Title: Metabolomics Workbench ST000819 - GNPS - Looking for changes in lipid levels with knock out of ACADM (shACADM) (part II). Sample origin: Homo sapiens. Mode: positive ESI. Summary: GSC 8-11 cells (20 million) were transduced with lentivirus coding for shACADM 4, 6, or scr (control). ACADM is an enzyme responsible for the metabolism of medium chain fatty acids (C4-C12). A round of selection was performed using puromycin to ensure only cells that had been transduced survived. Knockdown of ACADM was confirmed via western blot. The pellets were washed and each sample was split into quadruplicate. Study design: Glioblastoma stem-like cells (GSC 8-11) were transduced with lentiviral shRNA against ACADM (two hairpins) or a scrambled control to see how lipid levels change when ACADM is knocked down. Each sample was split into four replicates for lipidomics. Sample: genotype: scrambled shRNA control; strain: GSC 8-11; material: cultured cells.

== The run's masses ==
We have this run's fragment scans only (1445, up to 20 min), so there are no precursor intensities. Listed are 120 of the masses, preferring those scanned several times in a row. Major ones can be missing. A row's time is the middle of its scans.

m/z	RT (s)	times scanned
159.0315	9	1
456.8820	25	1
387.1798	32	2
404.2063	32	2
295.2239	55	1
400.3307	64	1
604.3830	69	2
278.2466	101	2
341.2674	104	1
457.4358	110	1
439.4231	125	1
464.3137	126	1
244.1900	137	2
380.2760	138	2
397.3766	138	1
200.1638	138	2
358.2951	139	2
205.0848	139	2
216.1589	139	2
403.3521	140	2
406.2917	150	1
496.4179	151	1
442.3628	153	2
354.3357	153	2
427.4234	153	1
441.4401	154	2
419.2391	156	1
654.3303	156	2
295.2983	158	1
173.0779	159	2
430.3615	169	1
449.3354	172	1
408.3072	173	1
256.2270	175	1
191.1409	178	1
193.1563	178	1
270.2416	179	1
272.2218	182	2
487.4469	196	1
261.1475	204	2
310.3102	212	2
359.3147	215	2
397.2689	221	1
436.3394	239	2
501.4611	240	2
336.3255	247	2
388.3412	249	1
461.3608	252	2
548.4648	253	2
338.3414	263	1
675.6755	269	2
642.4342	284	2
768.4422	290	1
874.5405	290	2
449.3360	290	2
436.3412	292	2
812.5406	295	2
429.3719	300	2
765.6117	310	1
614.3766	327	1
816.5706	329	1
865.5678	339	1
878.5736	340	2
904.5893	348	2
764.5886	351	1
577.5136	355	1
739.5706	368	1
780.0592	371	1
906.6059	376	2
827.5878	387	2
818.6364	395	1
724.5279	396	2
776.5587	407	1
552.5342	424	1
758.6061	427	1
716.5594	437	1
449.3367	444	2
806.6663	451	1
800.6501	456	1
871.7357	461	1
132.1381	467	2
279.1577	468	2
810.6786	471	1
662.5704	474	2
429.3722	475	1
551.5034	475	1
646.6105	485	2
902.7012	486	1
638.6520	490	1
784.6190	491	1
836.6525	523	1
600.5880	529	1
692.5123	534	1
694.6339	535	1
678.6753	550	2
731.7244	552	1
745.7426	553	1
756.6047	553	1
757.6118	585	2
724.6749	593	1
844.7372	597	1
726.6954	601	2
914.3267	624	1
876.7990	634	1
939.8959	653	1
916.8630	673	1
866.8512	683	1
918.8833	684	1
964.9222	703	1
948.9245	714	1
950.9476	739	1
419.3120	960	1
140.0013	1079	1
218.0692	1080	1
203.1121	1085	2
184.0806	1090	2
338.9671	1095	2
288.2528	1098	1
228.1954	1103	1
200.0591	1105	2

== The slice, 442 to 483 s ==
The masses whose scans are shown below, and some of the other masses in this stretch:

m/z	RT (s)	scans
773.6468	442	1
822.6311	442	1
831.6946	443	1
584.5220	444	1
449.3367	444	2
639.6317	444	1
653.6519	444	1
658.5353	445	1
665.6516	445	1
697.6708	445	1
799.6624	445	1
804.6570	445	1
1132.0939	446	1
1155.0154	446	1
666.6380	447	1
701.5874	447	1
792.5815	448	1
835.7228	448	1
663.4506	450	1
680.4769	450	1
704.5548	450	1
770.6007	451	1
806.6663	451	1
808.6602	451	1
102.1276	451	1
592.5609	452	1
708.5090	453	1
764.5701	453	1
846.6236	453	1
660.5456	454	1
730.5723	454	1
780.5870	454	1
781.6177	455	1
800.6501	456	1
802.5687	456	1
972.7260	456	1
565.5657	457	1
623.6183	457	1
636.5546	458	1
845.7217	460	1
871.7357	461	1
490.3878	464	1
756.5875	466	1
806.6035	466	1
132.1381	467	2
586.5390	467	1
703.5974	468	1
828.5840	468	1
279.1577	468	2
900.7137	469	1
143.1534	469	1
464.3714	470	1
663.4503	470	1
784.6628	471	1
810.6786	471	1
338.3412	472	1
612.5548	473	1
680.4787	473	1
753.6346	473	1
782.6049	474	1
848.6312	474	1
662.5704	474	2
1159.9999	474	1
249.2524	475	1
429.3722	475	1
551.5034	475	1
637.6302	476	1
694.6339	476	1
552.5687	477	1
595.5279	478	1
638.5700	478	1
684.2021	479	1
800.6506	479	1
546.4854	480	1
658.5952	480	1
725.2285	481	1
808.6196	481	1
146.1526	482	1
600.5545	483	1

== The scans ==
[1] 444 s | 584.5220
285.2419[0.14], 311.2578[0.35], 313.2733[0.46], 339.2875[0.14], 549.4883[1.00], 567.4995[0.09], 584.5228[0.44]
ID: DG 32:1, C35H66O5, [M+NH4]+; diacylglycerol by its class-specific fragments.
Peaks: 285.2419 C17H33O3+ | 311.2578 C19H35O3+ | 313.2733 C19H37O3+ | 339.2875 C21H39O3+ | 549.4883 C35H65O4+ (loss of H2O + NH3) | 567.4995 C35H67O5+ (loss of NH3) | 584.5228 precursor

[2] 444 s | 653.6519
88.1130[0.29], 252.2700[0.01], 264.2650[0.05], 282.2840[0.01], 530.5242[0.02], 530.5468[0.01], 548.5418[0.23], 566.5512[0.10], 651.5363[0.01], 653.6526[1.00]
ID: Small ions: 88.1130 C5H14N+. Tentative formulas, best first: C41H85N2O3+ 0.17.

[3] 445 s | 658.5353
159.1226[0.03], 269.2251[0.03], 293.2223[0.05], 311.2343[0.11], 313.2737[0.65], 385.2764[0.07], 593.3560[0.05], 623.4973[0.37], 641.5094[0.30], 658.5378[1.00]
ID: Lipid: DG 16:0_22:6 (C41H68O5, [M+NH4]+).
Peaks: 269.2251 C20H29+ | 311.2343 C22H31O+ | 313.2737 C19H37O3+ | 641.5094 C41H69O5+ (loss of NH3) | 658.5378 precursor

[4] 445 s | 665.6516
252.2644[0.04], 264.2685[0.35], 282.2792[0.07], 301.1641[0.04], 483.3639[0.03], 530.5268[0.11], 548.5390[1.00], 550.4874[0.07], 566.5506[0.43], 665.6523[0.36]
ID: Probably Cer 42:2;O2, C42H81NO3, as [M+NH4]+.
Peaks: 264.2685 C18H34N+ | 282.2792 C18H36NO+ | 548.5390 C36H70NO2+ | 566.5506 C36H72NO3+ (loss of C6H13N) | 665.6523 precursor

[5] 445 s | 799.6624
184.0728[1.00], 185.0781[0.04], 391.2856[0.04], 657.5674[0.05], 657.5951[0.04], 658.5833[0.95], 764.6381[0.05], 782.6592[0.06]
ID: [M+H]+ of SM 41:2;O2, C46H91N2O6P (rule-based lipid annotation).
Peaks: 184.0728 C5H15NO4P+ | 657.5674 C38H78N2O4P+

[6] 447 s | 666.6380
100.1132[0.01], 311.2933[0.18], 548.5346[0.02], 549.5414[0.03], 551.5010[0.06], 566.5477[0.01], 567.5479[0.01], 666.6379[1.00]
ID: Ion formula C42H84NO4+; adduct and structure open.
Peaks: 311.2933 C20H39O2+ | 549.5414 C40H69+ | 551.5010 C35H67O4+ | 566.5477 C36H72NO3+ | 567.5479 C40H71O+ | 666.6379 precursor

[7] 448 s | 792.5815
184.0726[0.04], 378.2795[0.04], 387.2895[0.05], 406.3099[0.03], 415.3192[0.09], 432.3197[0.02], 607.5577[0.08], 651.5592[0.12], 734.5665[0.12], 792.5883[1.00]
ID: Ion formula probably C46H83NO7P+.
Peaks: 184.0726 C5H15NO4P+ | 378.2795 C26H36NO+ | 387.2895 C25H39O3+ | 415.3192 C27H43O3+ | 432.3197 C27H44O4+• | 792.5883 precursor

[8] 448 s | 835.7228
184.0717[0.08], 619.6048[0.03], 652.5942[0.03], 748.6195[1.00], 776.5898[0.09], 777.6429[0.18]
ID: Tentatively the lipid LPC 39:0 (C47H96NO7P, [M+NH4]+).
Peaks: 748.6195 C42H87NO7P+ (loss of C5H13N) | 777.6429 C43H90N2O7P+ (loss of C4H10)

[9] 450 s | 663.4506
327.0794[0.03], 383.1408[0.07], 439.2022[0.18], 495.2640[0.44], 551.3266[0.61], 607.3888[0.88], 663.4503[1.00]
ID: C42H63O4P, seen as [M+H]+. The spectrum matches Tris(2,4-di-tert-butylphenyl)phosphate, CC(C)(C)c1ccc(OP(=O)(Oc2ccc(C(C)(C)C)cc2C(C)(C)C)Oc2ccc(C(C)(C)C)cc2C(C)(C)C)c(C(C)(C)C)c1 (MSI level 2).
Peaks: 383.1408 C22H24O4P+ | 439.2022 C26H32O4P+ | 495.2640 C30H40O4P+ | 551.3266 C34H48O4P+ | 607.3888 C38H56O4P+ (loss of C4H8) | 663.4503 precursor

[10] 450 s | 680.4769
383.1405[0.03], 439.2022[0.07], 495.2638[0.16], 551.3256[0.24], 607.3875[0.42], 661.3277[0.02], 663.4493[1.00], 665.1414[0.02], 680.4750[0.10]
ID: Elutes with scan 9, and together they fit one molecule, C42H63O4P, as [M+H]+ there and [M+NH4]+ here. Tentatively Tris(2,4-di-tert-butylphenyl)phosphate, CC(C)(C)c1ccc(OP(=O)(Oc2ccc(C(C)(C)C)cc2C(C)(C)C)Oc2ccc(C(C)(C)C)cc2C(C)(C)C)c(C(C)(C)C)c1 (C42H63O4P, [M+NH4]+). Likely class: Organic phosphoric acids and derivatives.
Ranked candidates for C42H63O4P [M+NH4]+: Tris(2,4-di-tert-butylphenyl)phosphate, CC(C)(C)c1ccc(OP(=O)(Oc2ccc(C(C)(C)C)cc2C(C)(C)C)Oc2ccc(C(C)(C)C)cc2C(C)(C)C)c(C(C)(C)C)c1 0.54 | tris(3,5-ditert-butylphenyl) phosphate, CC(C)(C)c1cc(OP(=O)(Oc2cc(C(C)(C)C)cc(C(C)(C)C)c2)Oc2cc(C(C)(C)C)cc(C(C)(C)C)c2)cc(C(C)(C)C)c1 0.04 | not listed 0.42
Peaks: 439.2022 C26H32O4P+ | 495.2638 C30H40O4P+ | 551.3256 C34H48O4P+ | 607.3875 C38H56O4P+ (loss of C4H11N) | 663.4493 C42H64O4P+ (loss of NH3) | 680.4750 precursor

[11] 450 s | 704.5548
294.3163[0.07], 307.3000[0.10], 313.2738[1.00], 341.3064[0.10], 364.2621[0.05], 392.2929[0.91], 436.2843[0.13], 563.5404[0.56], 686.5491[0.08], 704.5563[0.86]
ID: Likely formula C39H78NO7P ([M+H]+, ion C39H79NO7P+).
Peaks: 294.3163 C20H40N+ | 307.3000 C21H39O+ | 313.2738 C19H37O3+ | 341.3064 C21H41O3+ | 392.2929 C20H43NO4P+ | 436.2843 C21H43NO6P+ | 563.5404 C37H71O3+ | 686.5491 C39H77NO6P+ (loss of H2O) | 704.5563 precursor

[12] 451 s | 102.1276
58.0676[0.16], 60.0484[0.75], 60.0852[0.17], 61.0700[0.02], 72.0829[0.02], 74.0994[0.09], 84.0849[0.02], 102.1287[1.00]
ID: Ion formula probably C6H16N+. Some main peaks are unassigned, so the spectrum may be mixed.

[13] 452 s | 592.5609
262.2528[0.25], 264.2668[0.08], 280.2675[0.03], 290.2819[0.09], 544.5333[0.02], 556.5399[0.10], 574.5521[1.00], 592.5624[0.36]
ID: Tentatively the lipid Cer 38:2;O2 (C38H73NO3, [M+H]+).
Peaks: 262.2528 C18H32N+ | 264.2668 C18H34N+ | 290.2819 C20H36N+ | 574.5521 C38H72NO2+ (loss of H2O) | 592.5624 precursor

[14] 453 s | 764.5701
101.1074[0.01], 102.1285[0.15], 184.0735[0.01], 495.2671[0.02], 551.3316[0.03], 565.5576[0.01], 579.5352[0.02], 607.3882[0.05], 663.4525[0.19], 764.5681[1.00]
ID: Small ions: 102.1285 C6H16N+, 101.1074 C5H13N2+.

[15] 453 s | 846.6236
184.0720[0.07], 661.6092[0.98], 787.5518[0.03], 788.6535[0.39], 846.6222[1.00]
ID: PS 40:1, C46H88NO10P, [M+H]+; phosphatidylserine by its class-specific fragments.
Peaks: 661.6092 C43H81O4+ | 846.6222 precursor

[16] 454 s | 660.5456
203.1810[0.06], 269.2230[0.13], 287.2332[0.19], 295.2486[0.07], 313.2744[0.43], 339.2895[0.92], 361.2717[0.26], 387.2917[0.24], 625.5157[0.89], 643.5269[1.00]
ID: Ion formula probably C41H72NO5+. What was isolated is the M+2 isotope of that ion.

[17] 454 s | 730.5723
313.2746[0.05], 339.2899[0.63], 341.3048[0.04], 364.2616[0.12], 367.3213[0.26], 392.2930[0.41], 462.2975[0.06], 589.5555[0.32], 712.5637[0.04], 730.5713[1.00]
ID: Tentatively the lipid PE O-36:2 (C41H80NO7P, [M+H]+).
Peaks: 313.2746 C19H37O3+ | 339.2899 C21H39O3+ | 341.3048 C21H41O3+ | 367.3213 C23H43O3+ | 462.2975 C23H45NO6P+ | 589.5555 C39H73O3+ | 712.5637 C41H79NO6P+ (loss of H2O) | 730.5713 precursor

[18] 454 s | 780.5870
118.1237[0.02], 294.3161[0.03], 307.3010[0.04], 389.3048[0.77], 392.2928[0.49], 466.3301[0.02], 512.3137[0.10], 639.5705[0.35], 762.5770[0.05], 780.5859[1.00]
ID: Tentatively the lipid PE O-40:5 (C45H82NO7P, [M+H]+).
Peaks: 307.3010 C21H39O+ | 389.3048 C25H41O3+ | 512.3137 C27H47NO6P+ | 639.5705 C43H75O3+ | 762.5770 C45H81NO6P+ (loss of H2O) | 780.5859 precursor

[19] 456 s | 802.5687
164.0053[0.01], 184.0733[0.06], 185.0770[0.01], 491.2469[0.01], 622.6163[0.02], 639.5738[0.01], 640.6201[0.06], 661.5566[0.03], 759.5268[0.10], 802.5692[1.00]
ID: Appears at about the same time as scan 18, and the two masses fit one molecule, C45H82NO7P, as [M+H]+ there and [M+Na]+ here. That would make the ion C45H82NNaO7P+.
Peaks: 622.6163 C40H80NO3+ | 639.5738 C43H75O3+ | 759.5268 C43H77NaO7P+ (loss of C2H5N) | 802.5692 precursor

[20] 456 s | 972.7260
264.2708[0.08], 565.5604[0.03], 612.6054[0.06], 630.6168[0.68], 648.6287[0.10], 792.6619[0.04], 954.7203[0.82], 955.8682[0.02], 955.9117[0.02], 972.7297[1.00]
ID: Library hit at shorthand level: Hex2Cer 18:1;O2/24:1 | C54H101NO13 | [M+H]+.
Peaks: 612.6054 C42H78NO+ | 630.6168 C42H80NO2+ | 648.6287 C42H82NO3+ | 954.7203 C54H100NO12+ (loss of H2O) | 972.7297 precursor

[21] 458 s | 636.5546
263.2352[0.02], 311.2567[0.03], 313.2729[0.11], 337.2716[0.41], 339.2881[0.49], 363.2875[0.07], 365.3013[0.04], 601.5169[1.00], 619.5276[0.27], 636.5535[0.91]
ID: Level 3: DG 18:1_18:2 | C39H70O5 | [M+NH4]+.
Peaks: 313.2729 C19H37O3+ | 337.2716 C21H37O3+ | 339.2881 C21H39O3+ | 363.2875 C23H39O3+ | 601.5169 C39H69O4+ (loss of H2O + NH3) | 619.5276 C39H71O5+ (loss of NH3) | 636.5535 precursor

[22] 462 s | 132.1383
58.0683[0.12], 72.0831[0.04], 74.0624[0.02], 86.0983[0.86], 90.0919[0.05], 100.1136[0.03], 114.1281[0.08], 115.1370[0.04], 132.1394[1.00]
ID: Ion formula C7H18NO+; adduct and structure open. A better scan would help confirm this.

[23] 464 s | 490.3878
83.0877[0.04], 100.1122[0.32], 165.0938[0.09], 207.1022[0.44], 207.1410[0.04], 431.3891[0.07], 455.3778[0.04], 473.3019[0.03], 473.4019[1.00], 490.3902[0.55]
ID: Ion formula probably C30H52NO4+.

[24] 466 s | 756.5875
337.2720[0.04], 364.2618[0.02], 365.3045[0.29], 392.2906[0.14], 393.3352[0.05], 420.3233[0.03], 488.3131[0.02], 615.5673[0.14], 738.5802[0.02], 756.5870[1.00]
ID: Lipid PE O-38:3 (C43H82NO7P, [M+H]+); chains and positions are not fixed.
Peaks: 337.2720 C21H37O3+ | 365.3045 C23H41O3+ | 392.2906 C20H43NO4P+ | 393.3352 C25H45O3+ | 420.3233 C22H47NO4P+ | 488.3131 C25H47NO6P+ | 615.5673 C41H75O3+ | 738.5802 C43H81NO6P+ (loss of H2O) | 756.5870 precursor

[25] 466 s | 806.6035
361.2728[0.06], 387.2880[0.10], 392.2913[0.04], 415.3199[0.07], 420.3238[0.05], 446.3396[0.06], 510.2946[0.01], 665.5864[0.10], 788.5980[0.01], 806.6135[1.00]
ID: Likely formula C47H84NO7P ([M+H]+, ion C47H85NO7P+). Likely class: Glycerophospholipids.
Peaks: 361.2728 C23H37O3+ | 387.2880 C25H39O3+ | 392.2913 C20H43NO4P+ | 415.3199 C27H43O3+ | 446.3396 C24H49NO4P+ | 510.2946 C27H45NO6P+ | 665.5864 C45H77O3+ | 788.5980 C47H83NO6P+ (loss of H2O) | 806.6135 precursor

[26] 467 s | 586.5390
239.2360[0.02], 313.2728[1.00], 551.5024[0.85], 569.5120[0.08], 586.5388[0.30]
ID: diacylglycerol; DG 16:0_16:0; C35H68O5; [M+NH4]+. The spectrum gives chain length, not branching or attachment site.
Peaks: 313.2728 C19H37O3+ | 551.5024 C35H67O4+ (loss of H2O + NH3) | 569.5120 C35H69O5+ (loss of NH3) | 586.5388 precursor

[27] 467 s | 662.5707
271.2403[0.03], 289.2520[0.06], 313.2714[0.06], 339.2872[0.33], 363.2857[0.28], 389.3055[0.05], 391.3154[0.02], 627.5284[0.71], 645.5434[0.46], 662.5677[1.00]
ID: diacylglycerol; DG 18:1_20:3; C41H72O5; [M+NH4]+. Chain lengths come from the fragments; sn-positions and double-bond positions are open.
Peaks: 289.2520 C20H33O+ | 313.2714 C19H37O3+ | 339.2872 C21H39O3+ | 389.3055 C25H41O3+ | 645.5434 C41H73O5+ (loss of NH3) | 662.5677 precursor

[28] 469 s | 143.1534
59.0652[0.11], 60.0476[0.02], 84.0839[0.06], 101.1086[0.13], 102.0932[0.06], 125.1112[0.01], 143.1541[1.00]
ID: Ion formula probably C8H19N2+. This spectrum alone may not be enough to confirm it.

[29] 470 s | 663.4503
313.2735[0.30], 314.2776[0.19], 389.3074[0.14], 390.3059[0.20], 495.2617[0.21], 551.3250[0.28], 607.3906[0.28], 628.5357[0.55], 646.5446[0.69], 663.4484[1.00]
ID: Likely formula C42H63O4P ([M+H]+, ion C42H64O4P+).

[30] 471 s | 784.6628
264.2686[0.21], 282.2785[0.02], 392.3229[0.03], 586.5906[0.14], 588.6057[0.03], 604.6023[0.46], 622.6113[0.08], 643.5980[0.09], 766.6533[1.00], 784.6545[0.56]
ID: Ion C46H90NO8+; neutral C46H89NO8, RDBE 3; structure open.
Peaks: 264.2686 C18H34N+ | 586.5906 C40H76NO+ | 604.6023 C40H78NO2+ | 622.6113 C40H80NO3+ | 643.5980 C43H79O3+ | 766.6533 C46H88NO7+ (loss of H2O)

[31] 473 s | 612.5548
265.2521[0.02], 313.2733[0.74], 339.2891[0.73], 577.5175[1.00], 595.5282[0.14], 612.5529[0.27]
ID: The fragments point to diacylglycerol: DG 16:0_18:1, C37H70O5, [M+NH4]+. Chain lengths come from the fragments; sn-positions and double-bond positions are open.
Peaks: 313.2733 C19H37O3+ | 339.2891 C21H39O3+ | 577.5175 C37H69O4+ (loss of H2O + NH3) | 595.5282 C37H71O5+ (loss of NH3) | 612.5529 precursor

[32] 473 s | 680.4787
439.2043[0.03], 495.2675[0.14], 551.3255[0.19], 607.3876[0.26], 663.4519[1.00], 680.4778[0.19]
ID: Appears at about the same time as scan 29, and together they fit one molecule, C42H63O4P, as [M+H]+ there and [M+NH4]+ here. Tentatively Tris(2,4-di-tert-butylphenyl)phosphate, CC(C)(C)c1ccc(OP(=O)(Oc2ccc(C(C)(C)C)cc2C(C)(C)C)Oc2ccc(C(C)(C)C)cc2C(C)(C)C)c(C(C)(C)C)c1 (C42H63O4P, [M+NH4]+).
Ranked candidates for C42H63O4P [M+NH4]+: Tris(2,4-di-tert-butylphenyl)phosphate, CC(C)(C)c1ccc(OP(=O)(Oc2ccc(C(C)(C)C)cc2C(C)(C)C)Oc2ccc(C(C)(C)C)cc2C(C)(C)C)c(C(C)(C)C)c1 0.54 | tris(3,5-ditert-butylphenyl) phosphate, CC(C)(C)c1cc(OP(=O)(Oc2cc(C(C)(C)C)cc(C(C)(C)C)c2)Oc2cc(C(C)(C)C)cc(C(C)(C)C)c2)cc(C(C)(C)C)c1 0.04 | not listed 0.42
Peaks: 495.2675 C30H40O4P+ | 551.3255 C34H48O4P+ | 607.3876 C38H56O4P+ (loss of C4H11N) | 663.4519 C42H64O4P+ (loss of NH3) | 680.4778 precursor

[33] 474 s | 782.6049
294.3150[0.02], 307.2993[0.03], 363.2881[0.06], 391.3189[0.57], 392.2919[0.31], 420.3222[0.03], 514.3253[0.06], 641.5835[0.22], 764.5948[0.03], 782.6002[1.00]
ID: Likely formula C45H84NO7P ([M+H]+, ion C45H85NO7P+). Likely class: Glycerophospholipids.
Peaks: 307.2993 C21H39O+ | 363.2881 C23H39O3+ | 391.3189 C25H43O3+ | 420.3222 C22H47NO4P+ | 514.3253 C27H49NO6P+ | 641.5835 C43H77O3+ | 764.5948 C45H83NO6P+ (loss of H2O) | 782.6002 precursor

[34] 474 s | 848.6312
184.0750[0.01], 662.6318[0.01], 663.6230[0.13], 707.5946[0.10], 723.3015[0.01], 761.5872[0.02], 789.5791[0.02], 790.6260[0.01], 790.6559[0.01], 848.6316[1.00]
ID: Lipid: PS 40:0 (C46H90NO10P, [M+H]+).
Peaks: 707.5946 C40H84O7P+ | 790.6260 C44H89NO8P+ (loss of C2H2O2) | 848.6316 precursor

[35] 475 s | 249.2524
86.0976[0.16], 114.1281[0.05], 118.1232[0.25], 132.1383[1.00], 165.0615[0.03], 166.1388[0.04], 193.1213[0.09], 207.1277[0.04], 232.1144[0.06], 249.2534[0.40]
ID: Small ions: 132.1383 C7H18NO+, 118.1232 C6H16NO+.

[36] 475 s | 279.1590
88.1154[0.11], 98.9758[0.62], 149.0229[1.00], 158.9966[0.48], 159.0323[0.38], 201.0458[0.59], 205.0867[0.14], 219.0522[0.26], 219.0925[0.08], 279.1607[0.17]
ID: Reads as calcium adduct ion (CaC10H27N2O4+).

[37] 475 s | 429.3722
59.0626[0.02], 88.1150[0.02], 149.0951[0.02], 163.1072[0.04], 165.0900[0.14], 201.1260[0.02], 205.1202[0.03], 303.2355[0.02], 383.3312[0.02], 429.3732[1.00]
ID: Ion formula C29H49O2+; adduct and structure open.
Peaks: 149.0951 C10H13O+ | 165.0900 C10H13O2+ | 201.1260 C14H17O+ | 383.3312 C27H43O+ (loss of C2H6O) | 429.3732 precursor

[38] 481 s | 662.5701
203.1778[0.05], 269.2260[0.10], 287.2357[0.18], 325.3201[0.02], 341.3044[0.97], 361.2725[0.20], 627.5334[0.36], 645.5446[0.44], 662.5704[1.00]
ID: [M+NH4]+ of DG 18:0_20:4, C41H72O5 (rule-based lipid annotation). Double-bond positions are not determined.
Peaks: 203.1778 C15H23+ | 269.2260 C20H29+ | 287.2357 C20H31O+ | 341.3044 C21H41O3+ | 361.2725 C23H37O3+ | 627.5334 C41H71O4+ (loss of H2O + NH3) | 645.5446 C41H73O5+ (loss of NH3) | 662.5704 precursor

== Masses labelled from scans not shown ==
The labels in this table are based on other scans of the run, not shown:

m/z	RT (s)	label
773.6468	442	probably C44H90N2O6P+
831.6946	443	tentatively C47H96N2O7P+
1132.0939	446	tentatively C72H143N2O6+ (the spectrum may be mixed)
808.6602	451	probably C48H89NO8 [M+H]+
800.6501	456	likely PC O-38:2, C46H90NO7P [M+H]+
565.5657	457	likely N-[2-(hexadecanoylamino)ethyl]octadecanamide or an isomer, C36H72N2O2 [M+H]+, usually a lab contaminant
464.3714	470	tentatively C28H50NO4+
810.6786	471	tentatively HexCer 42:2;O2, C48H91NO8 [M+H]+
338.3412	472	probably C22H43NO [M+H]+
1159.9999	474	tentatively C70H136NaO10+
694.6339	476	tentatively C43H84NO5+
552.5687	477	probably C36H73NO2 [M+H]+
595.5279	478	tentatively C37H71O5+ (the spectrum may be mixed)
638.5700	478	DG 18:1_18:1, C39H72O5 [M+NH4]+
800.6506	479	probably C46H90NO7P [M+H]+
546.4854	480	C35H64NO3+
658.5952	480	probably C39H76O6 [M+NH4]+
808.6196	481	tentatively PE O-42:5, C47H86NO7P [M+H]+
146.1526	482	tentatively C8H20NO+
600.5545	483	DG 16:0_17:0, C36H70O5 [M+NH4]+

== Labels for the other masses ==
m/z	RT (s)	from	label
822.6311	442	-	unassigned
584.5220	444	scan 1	DG 32:1, C35H66O5 [M+NH4]+
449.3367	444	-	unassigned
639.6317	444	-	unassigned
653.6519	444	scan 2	unassigned
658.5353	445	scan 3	DG 16:0_22:6, C41H68O5 [M+NH4]+
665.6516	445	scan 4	likely Cer 42:2;O2, C42H81NO3 [M+NH4]+
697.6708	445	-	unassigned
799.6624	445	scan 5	SM 41:2;O2, C46H91N2O6P [M+H]+
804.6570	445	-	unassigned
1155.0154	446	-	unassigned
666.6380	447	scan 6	C42H84NO4+
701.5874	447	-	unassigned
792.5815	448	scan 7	tentatively C46H83NO7P+
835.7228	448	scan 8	tentatively LPC 39:0, C47H96NO7P [M+NH4]+
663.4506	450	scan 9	putatively Tris(2,4-di-tert-butylphenyl)phosphate, C42H63O4P [M+H]+, usually a lab contaminant
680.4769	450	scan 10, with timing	probably [M+NH4]+ of the molecule that gives 663.4506 (putatively Tris(2,4-di-tert-butylphenyl)phosphate), usually a lab contaminant
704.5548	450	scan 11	probably C39H78NO7P [M+H]+
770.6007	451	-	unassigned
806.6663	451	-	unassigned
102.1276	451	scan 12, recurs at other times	tentatively C6H16N+ (the spectrum may be mixed) (perhaps background, or a peak's tail)
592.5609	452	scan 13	tentatively Cer 38:2;O2, C38H73NO3 [M+H]+
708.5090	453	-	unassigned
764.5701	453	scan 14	unassigned
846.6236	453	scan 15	PS 40:1, C46H88NO10P [M+H]+
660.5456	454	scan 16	perhaps an isotope peak of C41H72NO5+
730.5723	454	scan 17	tentatively PE O-36:2, C41H80NO7P [M+H]+
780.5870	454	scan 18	tentatively PE O-40:5, C45H82NO7P [M+H]+
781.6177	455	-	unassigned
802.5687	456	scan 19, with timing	probably [M+Na]+ of the molecule that gives 780.5870 (tentatively PE O-40:5)
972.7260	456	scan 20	putatively Hex2Cer 18:1;O2/24:1, C54H101NO13 [M+H]+
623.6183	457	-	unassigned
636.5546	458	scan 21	DG 18:1_18:2, C39H70O5 [M+NH4]+
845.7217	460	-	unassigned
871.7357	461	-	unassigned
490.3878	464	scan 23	tentatively C30H52NO4+
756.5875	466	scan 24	PE O-38:3, C43H82NO7P [M+H]+
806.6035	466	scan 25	probably C47H84NO7P [M+H]+
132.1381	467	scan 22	probably C7H18NO+
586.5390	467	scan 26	DG 16:0_16:0, C35H68O5 [M+NH4]+
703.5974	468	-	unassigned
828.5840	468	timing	probably [M+Na]+ of the molecule that gives 806.6035 (C47H84NO7P)
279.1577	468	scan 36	probably a calcium adduct ion
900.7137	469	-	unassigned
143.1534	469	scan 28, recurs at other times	tentatively C8H19N2+ (perhaps background, or a peak's tail)
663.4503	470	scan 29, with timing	probably [M+H]+ of the molecule that gives 680.4787 (tentatively Tris(2,4-di-tert-butylphenyl)phosphate), usually a lab contaminant
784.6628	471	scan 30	C46H90NO8+
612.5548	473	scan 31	DG 16:0_18:1, C37H70O5 [M+NH4]+
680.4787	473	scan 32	tentatively Tris(2,4-di-tert-butylphenyl)phosphate, C42H63O4P [M+NH4]+, usually a lab contaminant
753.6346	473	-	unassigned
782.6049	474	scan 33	probably C45H84NO7P [M+H]+
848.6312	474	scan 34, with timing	PS 40:0, C46H90NO10P [M+H]+, though it may just be [M+K]+ of the molecule that gives 810.6786 (tentatively HexCer 42:2;O2)
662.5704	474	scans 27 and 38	DG 18:1_20:3, C41H72O5 [M+NH4]+
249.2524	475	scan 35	unassigned
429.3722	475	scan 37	C29H49O2+
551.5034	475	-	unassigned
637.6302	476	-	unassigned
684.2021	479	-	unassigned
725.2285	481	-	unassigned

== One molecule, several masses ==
- At 450 s, 2 masses probably come from one molecule, putatively Tris(2,4-di-tert-butylphenyl)phosphate (C42H63O4P), usually a lab contaminant: 663.4506 [M+H]+ and 680.4769 [M+NH4]+.
- At 454 s, 2 masses probably come from one molecule, tentatively PE O-40:5 (C45H82NO7P): 780.5870 [M+H]+ and 802.5687 [M+Na]+.
- At 466 s, 2 masses probably come from one molecule, C47H84NO7P: 806.6035 [M+H]+ and 828.5840 [M+Na]+.
- At 473 s, 2 masses probably come from one molecule, tentatively Tris(2,4-di-tert-butylphenyl)phosphate (C42H63O4P), usually a lab contaminant: 680.4787 [M+NH4]+ and 663.4503 [M+H]+.